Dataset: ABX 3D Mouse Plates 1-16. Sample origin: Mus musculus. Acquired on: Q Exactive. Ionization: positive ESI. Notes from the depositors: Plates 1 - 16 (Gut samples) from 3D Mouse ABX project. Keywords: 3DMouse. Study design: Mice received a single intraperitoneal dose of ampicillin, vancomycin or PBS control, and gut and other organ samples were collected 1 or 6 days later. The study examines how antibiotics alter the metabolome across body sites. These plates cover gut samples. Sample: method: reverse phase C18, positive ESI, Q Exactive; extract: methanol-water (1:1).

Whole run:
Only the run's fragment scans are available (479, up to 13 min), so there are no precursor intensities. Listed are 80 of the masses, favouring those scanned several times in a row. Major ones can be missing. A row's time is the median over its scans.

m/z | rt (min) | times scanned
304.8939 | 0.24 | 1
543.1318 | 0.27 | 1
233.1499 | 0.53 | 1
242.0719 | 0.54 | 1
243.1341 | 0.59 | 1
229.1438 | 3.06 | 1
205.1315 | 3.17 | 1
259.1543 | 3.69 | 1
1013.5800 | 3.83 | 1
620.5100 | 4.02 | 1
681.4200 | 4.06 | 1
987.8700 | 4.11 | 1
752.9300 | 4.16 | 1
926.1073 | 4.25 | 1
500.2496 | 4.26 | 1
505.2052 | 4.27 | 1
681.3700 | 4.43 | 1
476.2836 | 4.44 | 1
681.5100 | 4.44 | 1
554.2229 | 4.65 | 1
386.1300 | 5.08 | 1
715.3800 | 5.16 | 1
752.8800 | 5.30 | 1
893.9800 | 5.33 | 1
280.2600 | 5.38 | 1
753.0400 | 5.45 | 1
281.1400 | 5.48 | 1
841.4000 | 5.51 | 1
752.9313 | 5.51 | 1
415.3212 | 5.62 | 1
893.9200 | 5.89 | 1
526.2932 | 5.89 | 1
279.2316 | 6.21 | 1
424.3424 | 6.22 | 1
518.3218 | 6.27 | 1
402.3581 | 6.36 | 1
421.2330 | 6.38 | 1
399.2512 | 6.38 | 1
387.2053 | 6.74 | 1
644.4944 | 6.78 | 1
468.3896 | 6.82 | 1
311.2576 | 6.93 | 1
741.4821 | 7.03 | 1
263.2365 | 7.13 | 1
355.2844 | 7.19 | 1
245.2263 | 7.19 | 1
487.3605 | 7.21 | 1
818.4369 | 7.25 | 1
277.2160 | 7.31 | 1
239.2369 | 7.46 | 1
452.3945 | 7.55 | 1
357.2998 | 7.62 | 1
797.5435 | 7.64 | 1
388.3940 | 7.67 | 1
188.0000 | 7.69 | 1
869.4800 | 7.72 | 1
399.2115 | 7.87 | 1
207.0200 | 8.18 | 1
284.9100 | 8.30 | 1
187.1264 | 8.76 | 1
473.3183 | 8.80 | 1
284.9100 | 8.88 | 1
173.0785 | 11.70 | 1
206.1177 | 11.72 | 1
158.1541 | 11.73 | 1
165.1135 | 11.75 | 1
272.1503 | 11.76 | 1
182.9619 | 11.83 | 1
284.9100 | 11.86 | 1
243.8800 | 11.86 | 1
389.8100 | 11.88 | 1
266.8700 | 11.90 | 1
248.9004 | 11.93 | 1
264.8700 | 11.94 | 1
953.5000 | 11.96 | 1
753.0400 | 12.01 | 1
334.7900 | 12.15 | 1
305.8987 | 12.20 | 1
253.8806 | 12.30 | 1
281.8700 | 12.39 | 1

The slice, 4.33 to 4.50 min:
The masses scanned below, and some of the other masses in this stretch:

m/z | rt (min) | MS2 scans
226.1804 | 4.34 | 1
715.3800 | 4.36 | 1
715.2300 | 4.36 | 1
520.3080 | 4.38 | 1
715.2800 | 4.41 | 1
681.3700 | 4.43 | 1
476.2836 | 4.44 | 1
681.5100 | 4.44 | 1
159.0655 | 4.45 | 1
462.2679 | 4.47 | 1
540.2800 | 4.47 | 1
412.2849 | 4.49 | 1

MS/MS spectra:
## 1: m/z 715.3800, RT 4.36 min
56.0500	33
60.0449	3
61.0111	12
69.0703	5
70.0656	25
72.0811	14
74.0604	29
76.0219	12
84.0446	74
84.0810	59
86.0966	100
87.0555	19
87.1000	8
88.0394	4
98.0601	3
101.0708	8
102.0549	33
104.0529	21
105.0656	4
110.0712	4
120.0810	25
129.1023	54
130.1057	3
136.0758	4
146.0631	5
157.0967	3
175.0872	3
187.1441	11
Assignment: Fragments with one fitting formula: 129.1023 C6H13N2O+, 120.0810 C8H10N+, 102.0549 C4H8NO2+, 101.0708 C4H9N2O+, 87.0555 C3H7N2O+, 86.0966 C5H12N+, 84.0810 C5H10N+, 84.0446 C4H6NO+, 74.0604 C3H8NO+, 72.0811 C4H10N+, 70.0656 C4H8N+, 56.0500 C3H6N+. Commonly read as 120.0810 (phenylalanine immonium), 86.0966 (leucine or isoleucine immonium), 84.0810 (lysine or pipecolate immonium), though other structures fit.

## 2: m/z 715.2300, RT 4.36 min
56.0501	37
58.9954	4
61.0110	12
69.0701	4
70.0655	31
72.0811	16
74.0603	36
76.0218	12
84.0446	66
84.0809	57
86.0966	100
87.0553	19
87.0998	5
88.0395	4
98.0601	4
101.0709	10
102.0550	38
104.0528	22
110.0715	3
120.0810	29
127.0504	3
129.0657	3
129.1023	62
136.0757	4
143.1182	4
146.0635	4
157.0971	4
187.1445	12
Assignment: Formula candidates: C36H40N2NaO10S+, score 0.09. Fragments with one fitting formula: 129.1023 C6H13N2O+, 120.0810 C8H10N+, 102.0550 C4H8NO2+, 101.0709 C4H9N2O+, 87.0553 C3H7N2O+, 86.0966 C5H12N+, 84.0809 C5H10N+, 84.0446 C4H6NO+, 74.0603 C3H8NO+, 72.0811 C4H10N+, 70.0655 C4H8N+, 56.0501 C3H6N+. Commonly read as 120.0810 (phenylalanine immonium), 86.0966 (leucine or isoleucine immonium), 84.0809 (lysine or pipecolate immonium), though other structures fit.

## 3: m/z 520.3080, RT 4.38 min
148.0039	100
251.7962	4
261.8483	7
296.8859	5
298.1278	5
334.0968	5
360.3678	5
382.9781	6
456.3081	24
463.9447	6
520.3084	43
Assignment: Best ion formula, uncertain: C27H47NNaO5S+. A better scan would help confirm this.
Annotated peaks:
520.3084 C27H47NNaO5S+ (precursor)
456.3081 C26H43NNaO4+ (CH4OS lost)

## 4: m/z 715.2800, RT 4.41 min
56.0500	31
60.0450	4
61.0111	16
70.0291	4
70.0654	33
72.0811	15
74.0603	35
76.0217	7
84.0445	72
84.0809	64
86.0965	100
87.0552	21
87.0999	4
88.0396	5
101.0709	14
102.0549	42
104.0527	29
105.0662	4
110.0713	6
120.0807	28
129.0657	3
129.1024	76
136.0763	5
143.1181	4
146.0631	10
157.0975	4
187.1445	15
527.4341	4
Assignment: Fragments with one fitting formula: 136.0763 C8H10NO+, 129.1024 C6H13N2O+, 120.0807 C8H10N+, 110.0713 C5H8N3+, 102.0549 C4H8NO2+, 101.0709 C4H9N2O+, 87.0552 C3H7N2O+, 86.0965 C5H12N+, 84.0809 C5H10N+, 84.0445 C4H6NO+, 74.0603 C3H8NO+, 72.0811 C4H10N+, 70.0654 C4H8N+, 56.0500 C3H6N+. Commonly read as 120.0807 (phenylalanine immonium), 86.0965 (leucine or isoleucine immonium), 84.0809 (lysine or pipecolate immonium), though other structures fit.

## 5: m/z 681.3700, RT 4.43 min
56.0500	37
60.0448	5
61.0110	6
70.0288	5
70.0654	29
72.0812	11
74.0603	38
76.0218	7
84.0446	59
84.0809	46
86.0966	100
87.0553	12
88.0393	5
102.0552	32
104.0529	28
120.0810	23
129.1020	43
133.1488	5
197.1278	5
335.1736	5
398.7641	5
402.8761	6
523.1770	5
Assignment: Fragments with one fitting formula: 120.0810 C8H10N+, 102.0552 C4H8NO2+, 87.0553 C3H7N2O+, 86.0966 C5H12N+, 84.0809 C5H10N+, 84.0446 C4H6NO+, 74.0603 C3H8NO+, 72.0812 C4H10N+, 70.0654 C4H8N+, 60.0448 C2H6NO+, 56.0500 C3H6N+. Commonly read as 120.0810 (phenylalanine immonium), 86.0966 (leucine or isoleucine immonium), 84.0809 (lysine or pipecolate immonium), though other structures fit.

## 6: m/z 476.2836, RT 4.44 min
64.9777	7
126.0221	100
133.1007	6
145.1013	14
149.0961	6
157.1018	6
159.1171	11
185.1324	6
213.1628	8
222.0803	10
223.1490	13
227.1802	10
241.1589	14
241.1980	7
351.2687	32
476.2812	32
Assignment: C27H42NO4S+; most likely C27H45NO6S as [M+H-2H2O]+. No structure assigned. Likely class: Steroids and steroid derivatives.
Annotated peaks:
476.2812 C27H42NO4S+ (precursor)
351.2687 C25H35O+ (C2H7NO3S lost)
241.1980 C15H29S+
241.1589 C17H21O+
227.1802 C17H23+
223.1490 C17H19+
222.0803 C8H16NO4S+
185.1324 C14H17+
159.1171 C12H15+
157.1018 C12H13+
149.0961 C10H13O+
145.1013 C11H13+
133.1007 C10H13+
126.0221 C2H8NO3S+
Chance of each structure for C27H45NO6S [M+H-2H2O]+:
CC(C1CC1C(=O)NCCS(=O)(=O)O)C1CCC2C3C(O)CC4CC(O)CCC4(C)C3CCC12C 18%
CC(CC(C)C1CCC2C3C(=O)CC4CC(O)CCC4(C)C3CCC12C)C(=O)NCCS(=O)(=O)O 6%
CC(CCCC(=O)NCCS(=O)(=O)O)C1CCC2C3C=CC4CC(O)CCC4(C)C3CC(O)C12C (in silico) 4%
other 72%

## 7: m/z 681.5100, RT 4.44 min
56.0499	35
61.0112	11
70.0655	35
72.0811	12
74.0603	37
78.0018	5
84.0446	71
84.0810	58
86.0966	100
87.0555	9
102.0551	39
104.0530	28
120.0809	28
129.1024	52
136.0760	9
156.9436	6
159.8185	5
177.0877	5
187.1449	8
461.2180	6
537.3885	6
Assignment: Fragments with one fitting formula: 136.0760 C8H10NO+, 129.1024 C6H13N2O+, 120.0809 C8H10N+, 102.0551 C4H8NO2+, 87.0555 C3H7N2O+, 86.0966 C5H12N+, 84.0810 C5H10N+, 84.0446 C4H6NO+, 74.0603 C3H8NO+, 72.0811 C4H10N+, 70.0655 C4H8N+, 56.0499 C3H6N+. Commonly read as 120.0809 (phenylalanine immonium), 86.0966 (leucine or isoleucine immonium), 84.0810 (lysine or pipecolate immonium), though other structures fit.

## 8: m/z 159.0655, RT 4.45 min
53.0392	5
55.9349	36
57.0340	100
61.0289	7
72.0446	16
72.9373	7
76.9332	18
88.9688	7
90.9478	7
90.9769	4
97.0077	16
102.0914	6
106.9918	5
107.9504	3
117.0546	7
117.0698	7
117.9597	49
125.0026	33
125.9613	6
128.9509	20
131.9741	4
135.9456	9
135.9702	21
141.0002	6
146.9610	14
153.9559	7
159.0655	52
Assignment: C7H11O4+; most likely C7H10O4 as [M+H]+. No structure assigned.

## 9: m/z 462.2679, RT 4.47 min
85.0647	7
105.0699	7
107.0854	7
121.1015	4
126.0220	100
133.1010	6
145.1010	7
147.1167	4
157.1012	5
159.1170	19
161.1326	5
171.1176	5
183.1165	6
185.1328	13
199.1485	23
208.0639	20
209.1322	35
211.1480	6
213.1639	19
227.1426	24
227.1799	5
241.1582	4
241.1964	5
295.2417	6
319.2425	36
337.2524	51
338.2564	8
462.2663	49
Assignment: Best ion formula, uncertain: C26H40NO4S+.
Annotated peaks:
462.2663 C26H40NO4S+ (precursor)
337.2524 C24H33O+ (C2H7NO3S lost)
319.2425 C24H31+
295.2417 C22H31+ (C4H9NO4S lost)
241.1582 C17H21O+
227.1799 C17H23+
227.1426 C16H19O+
213.1639 C16H21+
211.1480 C16H19+
209.1322 C16H17+
208.0639 C7H14NO4S+
199.1485 C15H19+
185.1328 C14H17+
183.1165 C14H15+
171.1176 C13H15+
161.1326 C12H17+
159.1170 C12H15+
157.1012 C12H13+
147.1167 C11H15+
145.1010 C11H13+
133.1010 C10H13+
126.0220 C2H8NO3S+
121.1015 C9H13+
107.0854 C8H11+
105.0699 C8H9+
85.0647 C5H9O+

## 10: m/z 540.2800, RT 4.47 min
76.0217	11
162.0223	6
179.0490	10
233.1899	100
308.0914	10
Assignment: Formula candidates: C31H42NO5S+, score 0.10.

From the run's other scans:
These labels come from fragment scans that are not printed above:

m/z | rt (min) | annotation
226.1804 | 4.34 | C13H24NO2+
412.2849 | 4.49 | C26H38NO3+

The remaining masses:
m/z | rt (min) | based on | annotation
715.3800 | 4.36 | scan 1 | unlabelled
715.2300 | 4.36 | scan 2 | unlabelled
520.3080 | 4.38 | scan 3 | tentatively C27H47NNaO5S+
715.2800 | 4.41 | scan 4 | unlabelled
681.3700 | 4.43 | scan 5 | unlabelled
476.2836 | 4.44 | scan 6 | probably C27H45NO6S [M+H-2H2O]+
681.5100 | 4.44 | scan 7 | unlabelled
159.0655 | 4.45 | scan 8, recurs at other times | probably C7H10O4 [M+H]+ (perhaps background, or a peak's tail)
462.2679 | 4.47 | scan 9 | tentatively C26H40NO4S+
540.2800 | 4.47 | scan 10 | unlabelled